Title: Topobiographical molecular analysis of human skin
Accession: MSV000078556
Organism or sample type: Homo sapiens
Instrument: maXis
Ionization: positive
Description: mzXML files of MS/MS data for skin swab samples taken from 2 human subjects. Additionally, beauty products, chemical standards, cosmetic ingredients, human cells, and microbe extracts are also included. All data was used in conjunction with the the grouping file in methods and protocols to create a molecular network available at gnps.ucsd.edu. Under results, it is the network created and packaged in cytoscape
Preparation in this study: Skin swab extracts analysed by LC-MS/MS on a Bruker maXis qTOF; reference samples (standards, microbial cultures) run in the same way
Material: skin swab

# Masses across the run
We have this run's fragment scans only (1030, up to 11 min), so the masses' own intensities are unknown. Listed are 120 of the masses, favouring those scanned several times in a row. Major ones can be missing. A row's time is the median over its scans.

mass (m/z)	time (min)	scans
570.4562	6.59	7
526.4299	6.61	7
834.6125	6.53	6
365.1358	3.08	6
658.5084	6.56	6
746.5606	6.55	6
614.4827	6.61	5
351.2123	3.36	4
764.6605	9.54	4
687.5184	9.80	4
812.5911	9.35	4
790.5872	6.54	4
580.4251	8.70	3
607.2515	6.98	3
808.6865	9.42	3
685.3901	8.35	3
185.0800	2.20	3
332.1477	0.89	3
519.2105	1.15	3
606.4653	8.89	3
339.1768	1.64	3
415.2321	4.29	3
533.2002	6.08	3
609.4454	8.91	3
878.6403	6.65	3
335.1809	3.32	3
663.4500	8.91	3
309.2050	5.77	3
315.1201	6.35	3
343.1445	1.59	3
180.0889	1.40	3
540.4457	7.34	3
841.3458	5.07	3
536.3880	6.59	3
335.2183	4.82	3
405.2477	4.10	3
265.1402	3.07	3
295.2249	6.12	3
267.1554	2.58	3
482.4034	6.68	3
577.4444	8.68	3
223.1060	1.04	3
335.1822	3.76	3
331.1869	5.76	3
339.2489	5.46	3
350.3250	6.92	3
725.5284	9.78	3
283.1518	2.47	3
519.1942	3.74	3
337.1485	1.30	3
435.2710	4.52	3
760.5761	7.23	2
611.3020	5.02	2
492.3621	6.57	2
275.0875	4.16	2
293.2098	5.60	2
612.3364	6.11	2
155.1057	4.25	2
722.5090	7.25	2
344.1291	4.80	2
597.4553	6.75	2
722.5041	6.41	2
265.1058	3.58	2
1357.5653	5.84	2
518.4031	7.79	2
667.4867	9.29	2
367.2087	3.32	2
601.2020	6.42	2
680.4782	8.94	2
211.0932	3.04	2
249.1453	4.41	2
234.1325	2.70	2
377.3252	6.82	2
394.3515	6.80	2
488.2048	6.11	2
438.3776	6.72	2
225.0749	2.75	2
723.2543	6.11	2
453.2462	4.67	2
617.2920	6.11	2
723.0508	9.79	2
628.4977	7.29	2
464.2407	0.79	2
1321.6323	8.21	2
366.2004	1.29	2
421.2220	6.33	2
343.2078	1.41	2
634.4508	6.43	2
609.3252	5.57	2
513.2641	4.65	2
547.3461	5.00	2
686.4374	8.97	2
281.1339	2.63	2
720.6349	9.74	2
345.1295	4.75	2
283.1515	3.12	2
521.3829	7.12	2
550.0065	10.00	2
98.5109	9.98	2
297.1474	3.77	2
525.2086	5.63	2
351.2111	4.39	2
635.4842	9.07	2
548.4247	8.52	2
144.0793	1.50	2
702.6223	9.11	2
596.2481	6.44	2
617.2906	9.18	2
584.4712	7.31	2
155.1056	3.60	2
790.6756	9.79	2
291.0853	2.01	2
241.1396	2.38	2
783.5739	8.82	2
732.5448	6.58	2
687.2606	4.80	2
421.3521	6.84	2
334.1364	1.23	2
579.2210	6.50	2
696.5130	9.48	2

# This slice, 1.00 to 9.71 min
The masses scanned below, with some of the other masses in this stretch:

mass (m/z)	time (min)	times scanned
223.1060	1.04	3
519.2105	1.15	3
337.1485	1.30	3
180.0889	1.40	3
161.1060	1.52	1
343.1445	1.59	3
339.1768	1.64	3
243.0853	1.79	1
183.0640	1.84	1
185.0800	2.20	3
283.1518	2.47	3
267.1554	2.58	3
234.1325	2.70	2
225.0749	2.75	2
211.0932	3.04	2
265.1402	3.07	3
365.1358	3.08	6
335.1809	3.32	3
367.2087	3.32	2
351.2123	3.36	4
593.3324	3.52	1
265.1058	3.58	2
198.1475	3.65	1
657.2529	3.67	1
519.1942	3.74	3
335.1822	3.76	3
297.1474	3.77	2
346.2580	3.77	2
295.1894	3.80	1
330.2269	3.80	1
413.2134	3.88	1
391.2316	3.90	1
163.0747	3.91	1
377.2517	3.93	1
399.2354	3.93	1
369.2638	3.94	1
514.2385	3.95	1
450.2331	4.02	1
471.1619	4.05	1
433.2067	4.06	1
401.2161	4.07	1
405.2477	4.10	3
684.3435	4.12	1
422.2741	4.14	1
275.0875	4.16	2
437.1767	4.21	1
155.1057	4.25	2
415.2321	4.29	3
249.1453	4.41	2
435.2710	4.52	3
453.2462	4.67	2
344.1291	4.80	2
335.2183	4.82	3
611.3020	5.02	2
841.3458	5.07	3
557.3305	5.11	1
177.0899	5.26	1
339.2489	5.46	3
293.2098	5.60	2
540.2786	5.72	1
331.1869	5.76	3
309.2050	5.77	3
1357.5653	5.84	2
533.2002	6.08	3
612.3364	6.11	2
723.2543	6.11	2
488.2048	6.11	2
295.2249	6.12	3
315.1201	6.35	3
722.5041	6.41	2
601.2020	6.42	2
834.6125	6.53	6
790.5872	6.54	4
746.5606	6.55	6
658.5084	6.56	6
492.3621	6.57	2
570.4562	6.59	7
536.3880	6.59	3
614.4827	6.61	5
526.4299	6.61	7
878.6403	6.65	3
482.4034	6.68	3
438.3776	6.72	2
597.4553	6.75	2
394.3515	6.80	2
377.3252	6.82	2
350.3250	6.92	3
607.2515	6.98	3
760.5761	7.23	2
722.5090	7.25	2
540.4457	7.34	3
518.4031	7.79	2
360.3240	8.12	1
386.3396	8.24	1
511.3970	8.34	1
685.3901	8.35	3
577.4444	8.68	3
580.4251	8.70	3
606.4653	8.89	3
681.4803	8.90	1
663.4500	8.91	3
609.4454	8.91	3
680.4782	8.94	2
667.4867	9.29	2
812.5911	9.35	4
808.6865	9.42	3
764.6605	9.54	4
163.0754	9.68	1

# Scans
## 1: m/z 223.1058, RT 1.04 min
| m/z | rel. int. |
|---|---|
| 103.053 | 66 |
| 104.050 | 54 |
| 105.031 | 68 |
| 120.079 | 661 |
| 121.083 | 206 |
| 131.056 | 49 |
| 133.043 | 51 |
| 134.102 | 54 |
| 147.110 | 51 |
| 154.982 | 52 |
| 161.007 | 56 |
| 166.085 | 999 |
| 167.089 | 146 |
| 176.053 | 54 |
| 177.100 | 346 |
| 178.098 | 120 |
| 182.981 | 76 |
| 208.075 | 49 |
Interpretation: [M+H]+ of C11H14N2O3; a weak lead is Glycyl-phenylalanine, NCC(=O)NC(Cc1ccccc1)C(=O)O or something close to it. A better scan would help confirm this.
Assigned peaks: 103.053 C8H7+ (loss of C3H8N2O3); 104.050 C7H6N+ (loss of C4H9NO3); 105.031 C7H5O+ (loss of C4H10N2O2); 120.079 C8H10N+ (loss of C3H5NO3); 166.085 C9H12NO2+ (loss of C2H3NO); 177.100 C10H13N2O+ (loss of CH2O2)

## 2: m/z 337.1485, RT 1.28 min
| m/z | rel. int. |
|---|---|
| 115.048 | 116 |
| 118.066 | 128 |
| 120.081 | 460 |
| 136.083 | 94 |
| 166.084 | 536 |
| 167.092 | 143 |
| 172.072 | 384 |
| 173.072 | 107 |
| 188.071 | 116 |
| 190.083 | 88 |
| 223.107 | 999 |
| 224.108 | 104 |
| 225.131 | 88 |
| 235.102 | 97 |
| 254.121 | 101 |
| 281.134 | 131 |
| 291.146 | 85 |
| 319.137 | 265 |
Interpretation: Tentative composition C15H21N4O5+.
Possible structures for C15H20N4O5 [M+H]+ (probability): 11% NCC(=O)NCC(=O)NCC(=O)NC(Cc1ccccc1)C(=O)O (in silico); 6% Asn-Gly-Phe, NC(=O)CC(N)C(=O)NCC(=O)NC(Cc1ccccc1)C(=O)O; 5% NCC(=O)NCC(=O)NC(Cc1ccccc1)C(=O)NCC(=O)O; 78% not listed
Assigned peaks: 115.048 C4H7N2O2+; 118.066 C8H8N+; 120.081 C8H10N+; 166.084 C9H12NO2+ (loss of C6H9N3O3); 172.072 C6H10N3O3+ (loss of C9H11NO2); 188.071 C11H10NO2+ (loss of C4H11N3O3); 223.107 C11H15N2O3+ (loss of C4H6N2O2); 235.102 C7H15N4O5+ (loss of C8H6); 291.146 C14H19N4O3+ (loss of CH2O2); 319.137 C15H19N4O4+ (loss of H2O)

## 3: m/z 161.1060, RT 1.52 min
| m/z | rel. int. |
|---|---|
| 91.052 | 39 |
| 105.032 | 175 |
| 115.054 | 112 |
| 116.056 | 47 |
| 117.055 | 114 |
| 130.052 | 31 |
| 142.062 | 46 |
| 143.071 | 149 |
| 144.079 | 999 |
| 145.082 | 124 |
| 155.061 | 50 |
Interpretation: [M+H]+ of C10H12N2; best candidate, uncertain: Tryptamine, NCCc1c[nH]c2ccccc12. A better scan would help confirm this.
Possible structures for C10H12N2 [M+H]+ (probability): 53% Tryptamine, NCCc1c[nH]c2ccccc12; 47% not listed
Assigned peaks: 115.054 C9H7+ (loss of CH6N2); 144.079 C10H10N+ (loss of NH3)

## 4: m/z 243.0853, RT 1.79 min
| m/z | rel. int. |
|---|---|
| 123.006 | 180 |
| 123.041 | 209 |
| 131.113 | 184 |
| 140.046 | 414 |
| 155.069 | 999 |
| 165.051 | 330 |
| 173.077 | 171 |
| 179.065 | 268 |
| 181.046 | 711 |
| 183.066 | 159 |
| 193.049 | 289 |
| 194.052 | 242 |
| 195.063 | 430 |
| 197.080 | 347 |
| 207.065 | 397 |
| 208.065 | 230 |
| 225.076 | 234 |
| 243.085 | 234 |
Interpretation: Tentative composition C11H15O6+.

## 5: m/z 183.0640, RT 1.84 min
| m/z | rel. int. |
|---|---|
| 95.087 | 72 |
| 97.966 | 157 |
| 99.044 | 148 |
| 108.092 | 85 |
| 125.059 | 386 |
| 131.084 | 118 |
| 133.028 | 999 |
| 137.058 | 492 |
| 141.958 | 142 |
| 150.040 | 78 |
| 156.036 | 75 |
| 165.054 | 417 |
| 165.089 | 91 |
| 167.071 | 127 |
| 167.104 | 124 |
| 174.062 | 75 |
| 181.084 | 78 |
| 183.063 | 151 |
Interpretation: Tentative composition C9H11O4+.
Assigned peaks: 99.044 C5H7O2+ (loss of C4H4O2); 125.059 C7H9O2+ (loss of C2H2O2); 133.028 C8H5O2+; 137.058 C8H9O2+ (loss of CH2O2); 165.054 C9H9O3+ (loss of H2O); 183.063 C9H11O4+ precursor

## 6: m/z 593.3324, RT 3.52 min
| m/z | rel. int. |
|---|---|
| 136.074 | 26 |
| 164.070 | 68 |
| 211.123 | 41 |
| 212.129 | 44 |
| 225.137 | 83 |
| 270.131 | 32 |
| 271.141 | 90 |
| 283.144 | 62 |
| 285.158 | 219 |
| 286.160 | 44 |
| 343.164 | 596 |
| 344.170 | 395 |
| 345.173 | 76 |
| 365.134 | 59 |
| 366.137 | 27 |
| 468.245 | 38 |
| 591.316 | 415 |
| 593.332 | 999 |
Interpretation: Ion C33H45N4O6+, likely [M+H]+ of C33H44N4O6; structure open.
Possible structures for C33H44N4O6 [M+H]+ (probability): 12% CCC1=C(C)C(=O)NC1CC1=NC(=Cc2[nH]c(CC3NC(=O)C(CC)C3C)c(C)c2CCC(=O)O)C(CCC(=O)O)=C1C (in silico); 4% CCC=C(C)C(Cc1[nH]c(C=C2N=C(CC3NC(=O)C(C)=C3CC)C(C)=C2CCC(=O)O)c(CCC(=O)O)c1C)NC=O; 84% not listed
Assigned peaks: 136.074 C8H10NO+; 164.070 C9H10NO2+; 211.123 C14H15N2+; 225.137 C15H17N2+; 270.131 C13H20NO5+; 285.158 C17H21N2O2+; 365.134 C22H21O5+; 593.332 C33H45N4O6+ precursor

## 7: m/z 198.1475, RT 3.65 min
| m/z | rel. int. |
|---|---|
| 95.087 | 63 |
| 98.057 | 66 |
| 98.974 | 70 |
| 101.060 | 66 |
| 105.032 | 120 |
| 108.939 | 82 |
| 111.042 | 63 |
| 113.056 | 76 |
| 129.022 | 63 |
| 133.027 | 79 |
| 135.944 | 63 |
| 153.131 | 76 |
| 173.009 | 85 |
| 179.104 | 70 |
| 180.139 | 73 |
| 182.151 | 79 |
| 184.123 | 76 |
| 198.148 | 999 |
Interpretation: Tentative composition C11H20NO2+. A better scan would help confirm this.

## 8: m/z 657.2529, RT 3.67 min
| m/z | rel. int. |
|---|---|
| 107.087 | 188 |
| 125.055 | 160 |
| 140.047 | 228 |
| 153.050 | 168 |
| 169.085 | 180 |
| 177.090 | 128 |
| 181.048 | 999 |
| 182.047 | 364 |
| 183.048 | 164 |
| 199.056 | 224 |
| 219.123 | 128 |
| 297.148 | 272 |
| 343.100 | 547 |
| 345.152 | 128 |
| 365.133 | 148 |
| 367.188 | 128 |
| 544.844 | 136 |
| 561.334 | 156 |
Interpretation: Tentative composition C34H41O13+. A better scan would help confirm this.
Assigned peaks: 169.085 C9H13O3+; 177.090 C11H13O2+; 181.048 C9H9O4+; 219.123 C10H19O5+; 297.148 C19H21O3+; 343.100 C15H19O9+; 345.152 C16H25O8+; 365.133 C22H21O5+; 367.188 C23H27O4+

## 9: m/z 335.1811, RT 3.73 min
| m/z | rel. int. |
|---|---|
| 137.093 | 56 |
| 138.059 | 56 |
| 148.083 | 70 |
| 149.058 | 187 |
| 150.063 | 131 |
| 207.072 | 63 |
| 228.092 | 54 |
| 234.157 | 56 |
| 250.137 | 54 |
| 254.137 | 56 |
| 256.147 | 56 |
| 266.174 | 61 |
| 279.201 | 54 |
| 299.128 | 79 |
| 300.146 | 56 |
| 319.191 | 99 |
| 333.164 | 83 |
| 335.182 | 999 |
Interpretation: Tentative composition C17H28NaO5+. This ion alone may not settle the call.

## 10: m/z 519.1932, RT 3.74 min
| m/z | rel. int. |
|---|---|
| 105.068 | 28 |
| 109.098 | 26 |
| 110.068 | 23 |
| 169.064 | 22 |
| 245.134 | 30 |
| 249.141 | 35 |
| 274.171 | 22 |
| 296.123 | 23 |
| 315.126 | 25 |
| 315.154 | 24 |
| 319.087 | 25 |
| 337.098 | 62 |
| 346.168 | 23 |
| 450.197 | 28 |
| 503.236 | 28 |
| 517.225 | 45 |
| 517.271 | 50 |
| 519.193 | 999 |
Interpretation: Tentative composition C23H32N2NaO10+. This ion alone may not settle the call.
Assigned peaks: 169.064 C12H9O+; 249.141 C10H21N2O5+; 315.126 C11H23O10+; 519.193 C23H32N2NaO10+ precursor

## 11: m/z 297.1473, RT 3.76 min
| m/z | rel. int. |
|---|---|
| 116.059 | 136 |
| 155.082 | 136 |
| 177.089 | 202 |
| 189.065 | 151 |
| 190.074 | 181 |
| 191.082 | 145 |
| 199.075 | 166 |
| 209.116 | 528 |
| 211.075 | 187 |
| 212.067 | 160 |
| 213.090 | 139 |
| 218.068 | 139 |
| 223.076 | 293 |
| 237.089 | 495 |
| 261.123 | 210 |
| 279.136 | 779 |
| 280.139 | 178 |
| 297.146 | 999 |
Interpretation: Tentative composition C19H21O3+. A better scan would help confirm this.
Assigned peaks: 177.089 C11H13O2+ (loss of C8H8O); 191.082 C15H11+ (loss of C4H10O3); 199.075 C13H11O2+ (loss of C6H10O); 209.116 C12H17O3+ (loss of C7H4); 211.075 C14H11O2+ (loss of C5H10O); 213.090 C14H13O2+ (loss of C5H8O); 223.076 C15H11O2+ (loss of C4H10O); 237.089 C16H13O2+ (loss of C3H8O); 261.123 C19H17O+ (loss of 2 H2O); 279.136 C19H19O2+ (loss of H2O); 297.146 C19H21O3+ precursor

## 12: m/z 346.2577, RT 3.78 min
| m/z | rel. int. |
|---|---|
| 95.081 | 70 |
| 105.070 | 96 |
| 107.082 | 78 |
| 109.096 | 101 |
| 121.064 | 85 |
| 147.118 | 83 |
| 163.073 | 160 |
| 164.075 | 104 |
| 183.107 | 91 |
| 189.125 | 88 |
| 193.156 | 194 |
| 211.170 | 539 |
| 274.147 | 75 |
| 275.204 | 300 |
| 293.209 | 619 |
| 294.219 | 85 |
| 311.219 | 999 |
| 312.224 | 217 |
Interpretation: Tentative composition C18H36NO5+.
Assigned peaks: 105.070 C8H9+; 121.064 C8H9O+; 147.118 C11H15+; 163.073 C10H11O2+; 189.125 C13H17O+; 211.170 C13H23O2+ (loss of C5H13NO3); 293.209 C18H29O3+ (loss of 2 H2O + NH3); 311.219 C18H31O4+ (loss of H2O + NH3)

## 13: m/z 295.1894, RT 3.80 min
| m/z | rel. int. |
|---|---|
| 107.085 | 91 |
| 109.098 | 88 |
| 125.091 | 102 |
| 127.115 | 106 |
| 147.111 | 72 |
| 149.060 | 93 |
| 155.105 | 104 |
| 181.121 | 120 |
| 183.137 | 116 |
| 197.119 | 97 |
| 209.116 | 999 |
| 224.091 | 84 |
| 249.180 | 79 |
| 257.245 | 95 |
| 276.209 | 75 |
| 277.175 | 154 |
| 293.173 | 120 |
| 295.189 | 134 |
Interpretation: Tentative composition C17H27O4+. A better scan would help confirm this.
Assigned peaks: 107.085 C8H11+ (loss of C9H16O4); 149.060 C9H9O2+ (loss of C8H18O2); 155.105 C9H15O2+ (loss of C8H12O2); 181.121 C11H17O2+ (loss of C6H10O2); 183.137 C11H19O2+ (loss of C6H8O2); 209.116 C12H17O3+ (loss of C5H10O); 277.175 C17H25O3+ (loss of H2O); 295.189 C17H27O4+ precursor

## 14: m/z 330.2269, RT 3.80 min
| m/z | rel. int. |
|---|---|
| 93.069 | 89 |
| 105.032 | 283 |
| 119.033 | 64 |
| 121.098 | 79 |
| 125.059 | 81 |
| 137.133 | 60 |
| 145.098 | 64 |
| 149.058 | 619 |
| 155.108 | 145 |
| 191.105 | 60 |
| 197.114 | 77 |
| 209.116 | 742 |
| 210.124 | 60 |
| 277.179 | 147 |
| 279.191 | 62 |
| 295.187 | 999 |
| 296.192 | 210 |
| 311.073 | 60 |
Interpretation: Tentative composition C17H32NO5+.
Assigned peaks: 93.069 C7H9+; 105.032 C7H5O+; 119.033 C4H7O4+; 125.059 C7H9O2+; 137.133 C10H17+ (loss of C7H15NO5); 149.058 C9H9O2+; 197.114 C11H17O3+ (loss of C6H15NO2); 277.179 C17H25O3+ (loss of 2 H2O + NH3); 295.187 C17H27O4+ (loss of H2O + NH3)

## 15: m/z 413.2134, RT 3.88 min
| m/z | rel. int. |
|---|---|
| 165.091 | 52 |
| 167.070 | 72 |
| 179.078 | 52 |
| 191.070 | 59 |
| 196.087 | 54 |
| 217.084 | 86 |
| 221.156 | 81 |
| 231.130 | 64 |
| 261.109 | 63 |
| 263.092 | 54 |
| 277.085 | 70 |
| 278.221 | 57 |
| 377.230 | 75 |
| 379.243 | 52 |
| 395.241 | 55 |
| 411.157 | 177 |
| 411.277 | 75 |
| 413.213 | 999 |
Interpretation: The ion is C19H34NaO8+. This ion alone may not settle the call.

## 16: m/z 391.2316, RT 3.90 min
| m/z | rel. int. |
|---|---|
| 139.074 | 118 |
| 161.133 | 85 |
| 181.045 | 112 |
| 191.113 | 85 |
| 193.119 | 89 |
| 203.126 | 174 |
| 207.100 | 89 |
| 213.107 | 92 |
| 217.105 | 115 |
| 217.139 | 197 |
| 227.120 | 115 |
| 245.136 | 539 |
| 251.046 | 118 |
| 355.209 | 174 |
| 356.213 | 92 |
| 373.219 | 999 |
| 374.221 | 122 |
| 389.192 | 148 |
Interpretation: Tentative composition C19H35O8+.
Assigned peaks: 139.074 C8H11O2+; 161.133 C12H17+; 203.126 C10H19O4+ (loss of C9H16O4); 207.100 C12H15O3+; 217.105 C10H17O5+ (loss of C9H18O3); 245.136 C12H21O5+ (loss of C7H14O3); 355.209 C19H31O6+ (loss of 2 H2O); 373.219 C19H33O7+ (loss of H2O)

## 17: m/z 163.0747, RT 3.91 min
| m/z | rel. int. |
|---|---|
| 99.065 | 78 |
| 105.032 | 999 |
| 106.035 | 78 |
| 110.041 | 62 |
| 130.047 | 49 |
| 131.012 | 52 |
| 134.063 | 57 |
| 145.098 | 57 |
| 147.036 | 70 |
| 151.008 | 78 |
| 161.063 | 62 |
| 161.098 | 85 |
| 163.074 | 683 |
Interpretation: The ion is C10H11O2+. A better scan would help confirm this.
Possible structures (probability): 30% Allyl benzoate, C=CCOC(=O)c1ccccc1 as [M+H]+; 9% Benzoylacetone, CC(=O)CC(=O)c1ccccc1 as [M+H]+; 5% 3-hydroxypropyl benzoate, O=C(OCCCO)c1ccccc1 as [M+H-H2O]+; 56% not listed
Assigned peaks: 105.032 C7H5O+ (loss of C3H6O); 163.074 C10H11O2+ precursor

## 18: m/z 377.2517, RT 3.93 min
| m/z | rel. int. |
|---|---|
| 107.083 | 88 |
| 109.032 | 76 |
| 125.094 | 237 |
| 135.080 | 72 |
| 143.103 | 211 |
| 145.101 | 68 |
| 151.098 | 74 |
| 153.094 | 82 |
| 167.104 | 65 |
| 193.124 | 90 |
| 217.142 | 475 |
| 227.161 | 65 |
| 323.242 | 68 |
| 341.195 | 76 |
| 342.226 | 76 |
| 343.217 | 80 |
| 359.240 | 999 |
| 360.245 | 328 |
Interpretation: Tentative composition C19H37O7+.
Assigned peaks: 107.083 C8H11+; 125.094 C8H13O+; 135.080 C9H11O+; 145.101 C11H13+; 167.104 C10H15O2+; 217.142 C11H21O4+ (loss of C8H16O3); 227.161 C13H23O3+ (loss of C6H14O4); 323.242 C16H35O6+ (loss of C3H2O); 359.240 C19H35O6+ (loss of H2O)

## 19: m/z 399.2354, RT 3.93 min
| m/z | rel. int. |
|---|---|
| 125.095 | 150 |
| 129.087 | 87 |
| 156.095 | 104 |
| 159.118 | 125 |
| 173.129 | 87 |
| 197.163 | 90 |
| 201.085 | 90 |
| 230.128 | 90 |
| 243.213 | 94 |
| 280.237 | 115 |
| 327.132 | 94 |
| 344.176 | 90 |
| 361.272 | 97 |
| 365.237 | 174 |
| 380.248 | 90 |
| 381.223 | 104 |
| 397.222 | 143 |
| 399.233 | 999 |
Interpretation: The ion is C19H36NaO7+. This ion alone may not settle the call.

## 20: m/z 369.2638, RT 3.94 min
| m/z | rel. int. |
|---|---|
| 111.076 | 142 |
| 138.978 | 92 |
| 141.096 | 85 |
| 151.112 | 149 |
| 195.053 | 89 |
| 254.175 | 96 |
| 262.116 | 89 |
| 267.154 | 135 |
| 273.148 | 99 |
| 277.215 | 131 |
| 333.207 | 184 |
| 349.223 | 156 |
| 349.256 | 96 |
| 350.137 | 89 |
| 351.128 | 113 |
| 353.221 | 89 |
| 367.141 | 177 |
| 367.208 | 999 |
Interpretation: Tentative composition C21H37O5+. Much of the strong signal is not assigned to this ion.

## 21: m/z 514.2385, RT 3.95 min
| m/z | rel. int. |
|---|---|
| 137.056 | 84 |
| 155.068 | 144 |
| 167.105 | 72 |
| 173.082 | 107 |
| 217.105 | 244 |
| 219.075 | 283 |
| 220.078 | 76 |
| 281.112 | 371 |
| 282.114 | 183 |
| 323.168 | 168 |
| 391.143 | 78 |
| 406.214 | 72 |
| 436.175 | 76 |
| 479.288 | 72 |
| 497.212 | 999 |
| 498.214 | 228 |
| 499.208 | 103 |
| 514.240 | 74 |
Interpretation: Ion C23H36N3O10+, likely [M+NH4]+ of C23H32N2O10; structure open. A better scan would help confirm this.
Assigned peaks: 137.056 C3H9N2O4+; 167.105 C10H15O2+; 217.105 C10H17O5+; 219.075 C11H11N2O3+; 281.112 C13H17N2O5+; 323.168 C14H27O8+ (loss of C9H9N3O2); 406.214 C17H32N3O8+ (loss of C6H4O2); 497.212 C23H33N2O10+ (loss of NH3); 514.240 C23H36N3O10+ precursor

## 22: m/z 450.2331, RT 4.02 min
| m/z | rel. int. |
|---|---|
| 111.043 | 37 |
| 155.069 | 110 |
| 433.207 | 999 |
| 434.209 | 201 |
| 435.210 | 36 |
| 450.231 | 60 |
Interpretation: [M+NH4]+ of C20H32O10, probably 1,4,7,14,17,20-hexaoxacyclohexacosane-8,13,21,26-tetrone, O=C1CCCCC(=O)OCCOCCOC(=O)CCCCC(=O)OCCOCCO1.
Possible structures for C20H32O10 [M+NH4]+ (probability): 72% 1,4,7,14,17,20-hexaoxacyclohexacosane-8,13,21,26-tetrone, O=C1CCCCC(=O)OCCOCCOC(=O)CCCCC(=O)OCCOCCO1; 28% not listed
Assigned peaks: 155.069 C8H11O3+; 433.207 C20H33O10+ (loss of NH3); 450.231 C20H36NO10+ precursor

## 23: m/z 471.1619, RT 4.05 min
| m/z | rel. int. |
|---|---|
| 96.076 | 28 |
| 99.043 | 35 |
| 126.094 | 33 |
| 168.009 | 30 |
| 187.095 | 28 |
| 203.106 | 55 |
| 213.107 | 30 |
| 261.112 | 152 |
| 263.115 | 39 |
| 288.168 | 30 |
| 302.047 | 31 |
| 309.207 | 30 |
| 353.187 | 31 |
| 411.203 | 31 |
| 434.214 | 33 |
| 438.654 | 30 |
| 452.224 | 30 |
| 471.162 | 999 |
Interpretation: Appears at about the same time as scan 22, and the two masses fit one molecule, C20H32O10, as [M+NH4]+ there and [M+K]+ here. So this ion is probably C20H32KO10+.

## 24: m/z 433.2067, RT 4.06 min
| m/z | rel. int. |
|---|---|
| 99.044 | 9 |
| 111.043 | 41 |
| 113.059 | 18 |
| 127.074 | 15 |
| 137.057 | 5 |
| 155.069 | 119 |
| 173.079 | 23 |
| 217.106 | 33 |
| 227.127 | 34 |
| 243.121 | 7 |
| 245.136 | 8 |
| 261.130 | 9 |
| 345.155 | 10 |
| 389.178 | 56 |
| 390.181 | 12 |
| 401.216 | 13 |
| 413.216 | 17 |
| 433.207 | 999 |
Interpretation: Elutes with scan 22, and together they fit one molecule, C20H32O10, as [M+NH4]+ there and [M+H]+ here. So this ion is probably C20H33O10+.
Possible structures for C20H32O10 [M+H]+ (probability): 49% 1,4,7,14,17,20-hexaoxacyclohexacosane-8,13,21,26-tetrone, O=C1CCCCC(=O)OCCOCCOC(=O)CCCCC(=O)OCCOCCO1; 51% not listed
Assigned peaks: 99.044 C5H7O2+; 111.043 C6H7O2+; 113.059 C6H9O2+; 127.074 C7H11O2+; 137.057 C8H9O2+; 155.069 C8H11O3+; 173.079 C8H13O4+; 217.106 C10H17O5+; 227.127 C12H19O4+; 243.121 C12H19O5+ (loss of C8H14O5); 245.136 C12H21O5+ (loss of C8H12O5); 261.130 C12H21O6+ (loss of C8H12O4); 345.155 C16H25O8+ (loss of C4H8O2); 389.178 C18H29O9+ (loss of C2H4O); 433.207 C20H33O10+ precursor

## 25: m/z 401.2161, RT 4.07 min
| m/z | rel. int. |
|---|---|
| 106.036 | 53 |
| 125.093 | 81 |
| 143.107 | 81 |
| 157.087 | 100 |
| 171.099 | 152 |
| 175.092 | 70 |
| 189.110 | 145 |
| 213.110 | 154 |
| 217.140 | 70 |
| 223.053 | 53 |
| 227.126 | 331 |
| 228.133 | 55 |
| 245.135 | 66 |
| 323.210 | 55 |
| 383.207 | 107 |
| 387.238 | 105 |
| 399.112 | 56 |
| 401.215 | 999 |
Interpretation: Tentative composition C20H33O8+. A better scan would help confirm this.

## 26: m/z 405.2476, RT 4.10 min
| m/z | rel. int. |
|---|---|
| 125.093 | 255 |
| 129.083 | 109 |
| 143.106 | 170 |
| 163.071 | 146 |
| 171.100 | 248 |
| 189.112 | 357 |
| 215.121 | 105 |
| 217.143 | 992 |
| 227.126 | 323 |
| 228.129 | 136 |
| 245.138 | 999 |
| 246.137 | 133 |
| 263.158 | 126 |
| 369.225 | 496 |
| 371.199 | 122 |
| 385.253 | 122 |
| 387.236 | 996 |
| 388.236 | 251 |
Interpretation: Tentative composition C20H37O8+.
Assigned peaks: 143.106 C8H15O2+; 171.100 C9H15O3+; 189.112 C9H17O4+; 217.143 C11H21O4+ (loss of C9H16O4); 227.126 C12H19O4+ (loss of C8H18O4); 245.138 C12H21O5+ (loss of C8H16O3); 369.225 C20H33O6+ (loss of 2 H2O); 387.236 C20H35O7+ (loss of H2O)

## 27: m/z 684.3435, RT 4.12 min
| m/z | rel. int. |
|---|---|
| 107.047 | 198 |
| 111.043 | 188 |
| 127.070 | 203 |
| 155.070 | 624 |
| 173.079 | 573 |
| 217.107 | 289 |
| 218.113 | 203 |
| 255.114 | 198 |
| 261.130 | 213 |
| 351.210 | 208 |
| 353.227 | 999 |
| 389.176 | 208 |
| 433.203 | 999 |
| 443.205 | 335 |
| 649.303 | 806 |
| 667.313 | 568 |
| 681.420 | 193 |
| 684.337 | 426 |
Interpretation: Ion C30H54NO16+, likely [M+NH4]+ of C30H50O16; structure open. Likely class: Carboxylic acids and derivatives. A better scan would help confirm this.
Possible structures for C30H50O16 [M+NH4]+ (probability): 13% O=C(O)CCCCC(=O)OCCOCCOC(=O)CCCCC(=O)OCCOCCOC(=O)CCCCC(=O)OCCOCCO (in silico); 87% not listed
Assigned peaks: 107.047 C7H7O+; 111.043 C6H7O2+; 155.070 C8H11O3+; 173.079 C8H13O4+; 217.107 C10H17O5+; 255.114 C20H15+; 261.130 C12H21O6+; 351.210 C27H27+; 389.176 C18H29O9+; 433.203 C20H33O10+; 443.205 C18H35O12+; 649.303 C30H49O15+ (loss of H2O + NH3); 667.313 C30H51O16+ (loss of NH3); 684.337 C30H54NO16+ precursor

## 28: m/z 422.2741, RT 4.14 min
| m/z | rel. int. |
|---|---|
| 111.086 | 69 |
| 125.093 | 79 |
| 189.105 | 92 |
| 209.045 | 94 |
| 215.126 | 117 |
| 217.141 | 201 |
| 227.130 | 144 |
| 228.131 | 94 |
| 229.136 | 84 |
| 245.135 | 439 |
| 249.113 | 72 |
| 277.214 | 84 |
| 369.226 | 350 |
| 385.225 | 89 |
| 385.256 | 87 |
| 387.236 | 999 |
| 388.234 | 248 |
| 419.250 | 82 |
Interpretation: The ion is C20H40NO8+. A better scan would help confirm this.
Assigned peaks: 215.126 C11H19O4+; 217.141 C11H21O4+; 245.135 C12H21O5+ (loss of C8H19NO3); 277.214 C18H29O2+; 369.226 C20H33O6+ (loss of 2 H2O + NH3); 387.236 C20H35O7+ (loss of H2O + NH3); 388.234 C19H34NO7+

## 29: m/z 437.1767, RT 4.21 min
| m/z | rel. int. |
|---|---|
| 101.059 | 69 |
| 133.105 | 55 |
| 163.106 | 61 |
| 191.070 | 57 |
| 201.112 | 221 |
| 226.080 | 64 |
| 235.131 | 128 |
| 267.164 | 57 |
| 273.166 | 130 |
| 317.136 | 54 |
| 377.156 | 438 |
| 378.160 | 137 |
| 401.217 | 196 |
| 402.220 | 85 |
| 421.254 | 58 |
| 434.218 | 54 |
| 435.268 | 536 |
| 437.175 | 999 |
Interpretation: Tentative composition C20H30NaO9+. A better scan would help confirm this.

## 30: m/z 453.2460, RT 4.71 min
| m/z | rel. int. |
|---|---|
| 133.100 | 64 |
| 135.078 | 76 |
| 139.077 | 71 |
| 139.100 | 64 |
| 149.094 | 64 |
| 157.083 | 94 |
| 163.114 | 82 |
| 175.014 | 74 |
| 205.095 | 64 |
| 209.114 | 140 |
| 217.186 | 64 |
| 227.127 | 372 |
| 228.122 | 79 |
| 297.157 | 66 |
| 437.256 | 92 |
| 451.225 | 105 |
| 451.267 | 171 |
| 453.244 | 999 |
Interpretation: Tentative composition C22H38NaO8+. This spectrum alone may not be enough to confirm it.

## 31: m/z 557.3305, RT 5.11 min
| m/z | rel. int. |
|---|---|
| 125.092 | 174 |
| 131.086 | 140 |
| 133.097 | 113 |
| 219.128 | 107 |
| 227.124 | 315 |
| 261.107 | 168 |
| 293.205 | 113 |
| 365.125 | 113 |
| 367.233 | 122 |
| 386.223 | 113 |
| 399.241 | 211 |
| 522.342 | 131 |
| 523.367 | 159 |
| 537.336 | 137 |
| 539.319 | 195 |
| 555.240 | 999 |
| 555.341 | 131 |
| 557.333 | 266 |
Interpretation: Tentative composition C29H49O10+. This ion alone may not settle the call. Much of the strong signal is not assigned to this ion.

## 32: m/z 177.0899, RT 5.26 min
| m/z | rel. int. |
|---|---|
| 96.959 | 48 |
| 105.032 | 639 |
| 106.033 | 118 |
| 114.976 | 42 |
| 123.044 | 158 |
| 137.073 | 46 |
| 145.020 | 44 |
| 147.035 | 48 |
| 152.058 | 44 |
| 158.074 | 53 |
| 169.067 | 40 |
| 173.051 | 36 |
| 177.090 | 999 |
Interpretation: Tentative composition C11H13O2+. A better scan would help confirm this.
Assigned peaks: 105.032 C7H5O+ (loss of C4H8O); 123.044 C7H7O2+ (loss of C4H6); 177.090 C11H13O2+ precursor

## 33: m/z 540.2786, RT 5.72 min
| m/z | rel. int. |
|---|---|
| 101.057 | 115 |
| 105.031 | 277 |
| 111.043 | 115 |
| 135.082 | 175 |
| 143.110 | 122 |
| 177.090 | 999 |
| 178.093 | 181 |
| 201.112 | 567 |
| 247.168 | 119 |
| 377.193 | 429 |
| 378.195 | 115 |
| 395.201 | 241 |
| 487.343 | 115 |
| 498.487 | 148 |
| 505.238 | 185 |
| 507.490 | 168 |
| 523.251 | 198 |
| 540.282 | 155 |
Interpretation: Ion C27H42NO10+, likely [M+NH4]+ of C27H38O10; structure open. A better scan would help confirm this.
Assigned peaks: 101.057 C5H9O2+; 105.031 C7H5O+; 111.043 C6H7O2+; 177.090 C11H13O2+; 201.112 C10H17O4+; 247.168 C16H23O2+; 377.193 C21H29O6+ (loss of C6H13NO4); 395.201 C21H31O7+ (loss of C6H11NO3); 505.238 C27H37O9+ (loss of H2O + NH3); 523.251 C27H39O10+ (loss of NH3); 540.282 C27H42NO10+ precursor

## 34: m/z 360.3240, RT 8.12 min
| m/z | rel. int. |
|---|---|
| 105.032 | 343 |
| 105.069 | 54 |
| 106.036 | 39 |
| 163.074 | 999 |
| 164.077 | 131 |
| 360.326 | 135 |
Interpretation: Tentative composition C24H42NO+. A better scan would help confirm this. Much of the strong signal is not assigned to this ion.

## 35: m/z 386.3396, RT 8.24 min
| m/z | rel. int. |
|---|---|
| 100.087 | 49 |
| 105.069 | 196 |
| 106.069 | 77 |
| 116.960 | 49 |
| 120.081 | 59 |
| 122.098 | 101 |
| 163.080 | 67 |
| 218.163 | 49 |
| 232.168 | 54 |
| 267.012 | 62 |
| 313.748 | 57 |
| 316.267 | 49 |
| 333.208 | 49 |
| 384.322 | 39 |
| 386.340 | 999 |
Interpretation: Tentative composition C26H44NO+.
Possible structures for C26H45NO2 [M+H-H2O]+ (probability): 22% 10-hydroxy-N-(2-phenylethyl)octadecanamide, CCCCCCCCC(O)CCCCCCCCC(=O)NCCc1ccccc1; 7% 3-hydroxyoctadecanoyl phenethylamine, CCCCCCCCCCCCCCCC(O)CC(=O)NCCc1ccccc1 (in silico); 71% not listed
Assigned peaks: 105.069 C8H9+; 120.081 C8H10N+; 122.098 C8H12N+; 232.168 C15H22NO+ (loss of C11H22); 386.340 C26H44NO+ precursor

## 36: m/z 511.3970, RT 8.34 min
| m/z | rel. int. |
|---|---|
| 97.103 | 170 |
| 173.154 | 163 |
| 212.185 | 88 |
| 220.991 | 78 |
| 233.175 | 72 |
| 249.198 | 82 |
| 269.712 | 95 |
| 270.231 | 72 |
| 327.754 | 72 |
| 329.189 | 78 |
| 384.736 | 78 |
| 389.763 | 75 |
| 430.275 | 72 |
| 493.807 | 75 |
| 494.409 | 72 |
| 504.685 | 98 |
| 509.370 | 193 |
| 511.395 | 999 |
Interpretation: Tentative composition C28H56NaO6+. This ion alone may not settle the call.

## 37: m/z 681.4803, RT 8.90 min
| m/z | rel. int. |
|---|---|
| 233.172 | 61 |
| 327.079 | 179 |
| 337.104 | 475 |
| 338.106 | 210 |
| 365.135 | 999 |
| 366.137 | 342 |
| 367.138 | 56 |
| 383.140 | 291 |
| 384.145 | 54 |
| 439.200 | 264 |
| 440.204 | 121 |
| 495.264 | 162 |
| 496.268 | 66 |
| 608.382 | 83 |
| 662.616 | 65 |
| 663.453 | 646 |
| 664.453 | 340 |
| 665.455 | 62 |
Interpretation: Tentative composition C42H67NO4P+. The selected precursor is its M+1 isotope peak.

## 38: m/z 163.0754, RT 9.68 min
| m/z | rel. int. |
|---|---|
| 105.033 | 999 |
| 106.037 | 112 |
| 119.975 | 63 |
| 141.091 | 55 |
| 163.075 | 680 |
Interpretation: Ion C10H11O2+, likely [M+H]+ of C10H10O2; structure open.
Possible structures for C10H10O2 [M+H]+ (probability): 34% Allyl benzoate, C=CCOC(=O)c1ccccc1; 10% Benzoylacetone, CC(=O)CC(=O)c1ccccc1; 8% 1-(7-methoxycyclohepta-1,3,4,6-tetraen-1-yl)ethanone, COC1=CC=C=CC=C1C(C)=O; 48% not listed
Assigned peaks: 105.033 C7H5O+ (loss of C3H6O); 163.075 C10H11O2+ precursor

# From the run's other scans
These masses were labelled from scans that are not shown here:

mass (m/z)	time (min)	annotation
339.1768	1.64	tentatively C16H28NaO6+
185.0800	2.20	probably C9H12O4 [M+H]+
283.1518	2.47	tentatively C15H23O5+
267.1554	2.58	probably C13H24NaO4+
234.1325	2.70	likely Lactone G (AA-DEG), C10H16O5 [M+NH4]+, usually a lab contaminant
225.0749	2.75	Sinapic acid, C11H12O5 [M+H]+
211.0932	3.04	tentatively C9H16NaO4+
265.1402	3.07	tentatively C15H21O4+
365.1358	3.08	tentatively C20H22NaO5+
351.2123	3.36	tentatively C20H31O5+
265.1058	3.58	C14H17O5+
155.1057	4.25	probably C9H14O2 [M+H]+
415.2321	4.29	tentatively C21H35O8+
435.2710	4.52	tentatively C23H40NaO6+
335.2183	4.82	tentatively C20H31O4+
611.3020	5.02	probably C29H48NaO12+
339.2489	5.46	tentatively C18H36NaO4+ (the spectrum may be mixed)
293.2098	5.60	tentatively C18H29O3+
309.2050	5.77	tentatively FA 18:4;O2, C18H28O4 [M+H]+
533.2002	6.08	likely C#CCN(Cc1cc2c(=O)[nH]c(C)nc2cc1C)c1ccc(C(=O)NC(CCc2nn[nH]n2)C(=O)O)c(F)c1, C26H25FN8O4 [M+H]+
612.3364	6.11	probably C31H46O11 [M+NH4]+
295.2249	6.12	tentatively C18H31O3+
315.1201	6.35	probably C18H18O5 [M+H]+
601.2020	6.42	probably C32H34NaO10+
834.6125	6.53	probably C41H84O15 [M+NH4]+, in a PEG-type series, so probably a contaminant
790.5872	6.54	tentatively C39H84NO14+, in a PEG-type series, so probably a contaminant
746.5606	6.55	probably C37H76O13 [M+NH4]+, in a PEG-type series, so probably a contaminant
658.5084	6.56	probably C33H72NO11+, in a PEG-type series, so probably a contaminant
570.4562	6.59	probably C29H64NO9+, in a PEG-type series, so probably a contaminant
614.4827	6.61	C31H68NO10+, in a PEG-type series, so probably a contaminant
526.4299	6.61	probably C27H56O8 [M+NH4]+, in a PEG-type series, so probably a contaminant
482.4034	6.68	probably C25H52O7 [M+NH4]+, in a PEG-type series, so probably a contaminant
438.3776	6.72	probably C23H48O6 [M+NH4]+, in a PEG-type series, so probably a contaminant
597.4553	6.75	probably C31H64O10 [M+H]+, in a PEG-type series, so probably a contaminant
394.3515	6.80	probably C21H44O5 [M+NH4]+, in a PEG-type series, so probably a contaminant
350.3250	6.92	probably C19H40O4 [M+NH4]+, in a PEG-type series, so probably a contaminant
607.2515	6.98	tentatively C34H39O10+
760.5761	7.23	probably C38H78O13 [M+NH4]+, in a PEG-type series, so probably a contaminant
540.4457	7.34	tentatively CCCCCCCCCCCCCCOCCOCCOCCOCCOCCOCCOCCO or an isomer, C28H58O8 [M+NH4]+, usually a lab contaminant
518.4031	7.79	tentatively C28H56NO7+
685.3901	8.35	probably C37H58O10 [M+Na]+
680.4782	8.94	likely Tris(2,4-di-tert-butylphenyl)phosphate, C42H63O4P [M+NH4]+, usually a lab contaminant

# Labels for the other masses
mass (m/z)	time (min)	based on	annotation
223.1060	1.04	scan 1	tentatively Glycyl-phenylalanine or an isomer, C11H14N2O3 [M+H]+
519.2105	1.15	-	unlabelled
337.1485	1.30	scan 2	tentatively C15H21N4O5+
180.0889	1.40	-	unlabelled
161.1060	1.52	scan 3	tentatively Tryptamine, C10H12N2 [M+H]+
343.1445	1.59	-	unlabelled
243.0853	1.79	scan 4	tentatively C11H15O6+
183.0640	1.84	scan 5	tentatively C9H11O4+
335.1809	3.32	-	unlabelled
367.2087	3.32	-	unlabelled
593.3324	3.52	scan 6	probably C33H44N4O6 [M+H]+
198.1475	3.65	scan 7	tentatively C11H20NO2+
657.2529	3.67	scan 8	tentatively C34H41O13+
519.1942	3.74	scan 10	tentatively C23H32N2NaO10+
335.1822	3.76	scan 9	tentatively C17H28NaO5+
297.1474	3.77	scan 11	tentatively C19H21O3+
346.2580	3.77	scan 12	tentatively C18H36NO5+
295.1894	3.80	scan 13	tentatively C17H27O4+
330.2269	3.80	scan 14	tentatively C17H32NO5+
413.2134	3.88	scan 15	probably C19H34NaO8+
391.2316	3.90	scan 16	tentatively C19H35O8+
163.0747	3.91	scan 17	probably C10H11O2+
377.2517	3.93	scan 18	tentatively C19H37O7+
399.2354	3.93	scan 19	probably C19H36NaO7+
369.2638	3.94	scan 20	tentatively C21H37O5+ (the spectrum may be mixed)
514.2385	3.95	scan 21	probably C23H32N2O10 [M+NH4]+
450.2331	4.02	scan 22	likely 1,4,7,14,17,20-hexaoxacyclohexacosane-8,13,21,26-tetrone, C20H32O10 [M+NH4]+, usually a lab contaminant
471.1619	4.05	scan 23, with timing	probably [M+K]+ of the molecule that gives 450.2331 (C20H32O10), usually a lab contaminant
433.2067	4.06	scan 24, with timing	probably [M+H]+ of the molecule that gives 450.2331 (C20H32O10), usually a lab contaminant
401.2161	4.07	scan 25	tentatively C20H33O8+
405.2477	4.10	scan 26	tentatively C20H37O8+
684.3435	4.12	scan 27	probably C30H50O16 [M+NH4]+
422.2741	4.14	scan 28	probably C20H40NO8+
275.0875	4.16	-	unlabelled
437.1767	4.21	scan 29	tentatively C20H30NaO9+
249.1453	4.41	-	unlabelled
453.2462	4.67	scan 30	tentatively C22H38NaO8+
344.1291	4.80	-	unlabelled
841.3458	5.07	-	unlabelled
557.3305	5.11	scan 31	tentatively C29H49O10+ (the spectrum may be mixed)
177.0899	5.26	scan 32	tentatively C11H13O2+
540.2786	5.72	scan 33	probably C27H38O10 [M+NH4]+
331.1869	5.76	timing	probably [M+Na]+ of the molecule that gives 309.2050 (tentatively FA 18:4;O2)
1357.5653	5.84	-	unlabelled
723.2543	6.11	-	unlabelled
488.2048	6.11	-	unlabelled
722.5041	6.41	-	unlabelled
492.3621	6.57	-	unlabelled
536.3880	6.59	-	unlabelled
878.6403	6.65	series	probably an ethoxylated polymer, one of a series with steps of C2H4O
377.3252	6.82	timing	probably [M+H]+ of the molecule that gives 394.3515 (C21H44O5), in a PEG-type series, so probably a contaminant
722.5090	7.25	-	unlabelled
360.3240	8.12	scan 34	tentatively C24H42NO+ (the spectrum may be mixed)
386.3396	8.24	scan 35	tentatively C26H44NO+
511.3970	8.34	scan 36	tentatively C28H56NaO6+
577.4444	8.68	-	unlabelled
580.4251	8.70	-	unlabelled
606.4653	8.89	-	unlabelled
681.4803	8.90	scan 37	perhaps an isotope peak of C42H67NO4P+
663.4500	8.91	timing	probably [M+H]+ of the molecule that gives 680.4782 (likely Tris(2,4-di-tert-butylphenyl)phosphate), usually a lab contaminant
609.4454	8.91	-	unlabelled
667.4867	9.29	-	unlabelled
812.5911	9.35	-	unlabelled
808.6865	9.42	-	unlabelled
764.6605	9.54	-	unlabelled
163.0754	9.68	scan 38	probably C10H10O2 [M+H]+

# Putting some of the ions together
- At 4.02 min, 3 masses probably come from one molecule, likely 1,4,7,14,17,20-hexaoxacyclohexacosane-8,13,21,26-tetrone (C20H32O10), usually a lab contaminant: 450.2331 [M+NH4]+, 433.2067 [M+H]+ and 471.1619 [M+K]+.
- At 5.77 min, 2 masses probably come from one molecule, tentatively FA 18:4;O2 (C18H28O4): 309.2050 [M+H]+ and 331.1869 [M+Na]+.
- At 6.80 min, 2 masses probably come from one molecule, C21H44O5, in a PEG-type series, so probably a contaminant: 394.3515 [M+NH4]+ and 377.3252 [M+H]+.
- At 8.94 min, 2 masses probably come from one molecule, likely Tris(2,4-di-tert-butylphenyl)phosphate (C42H63O4P), usually a lab contaminant: 680.4782 [M+NH4]+ and 663.4500 [M+H]+.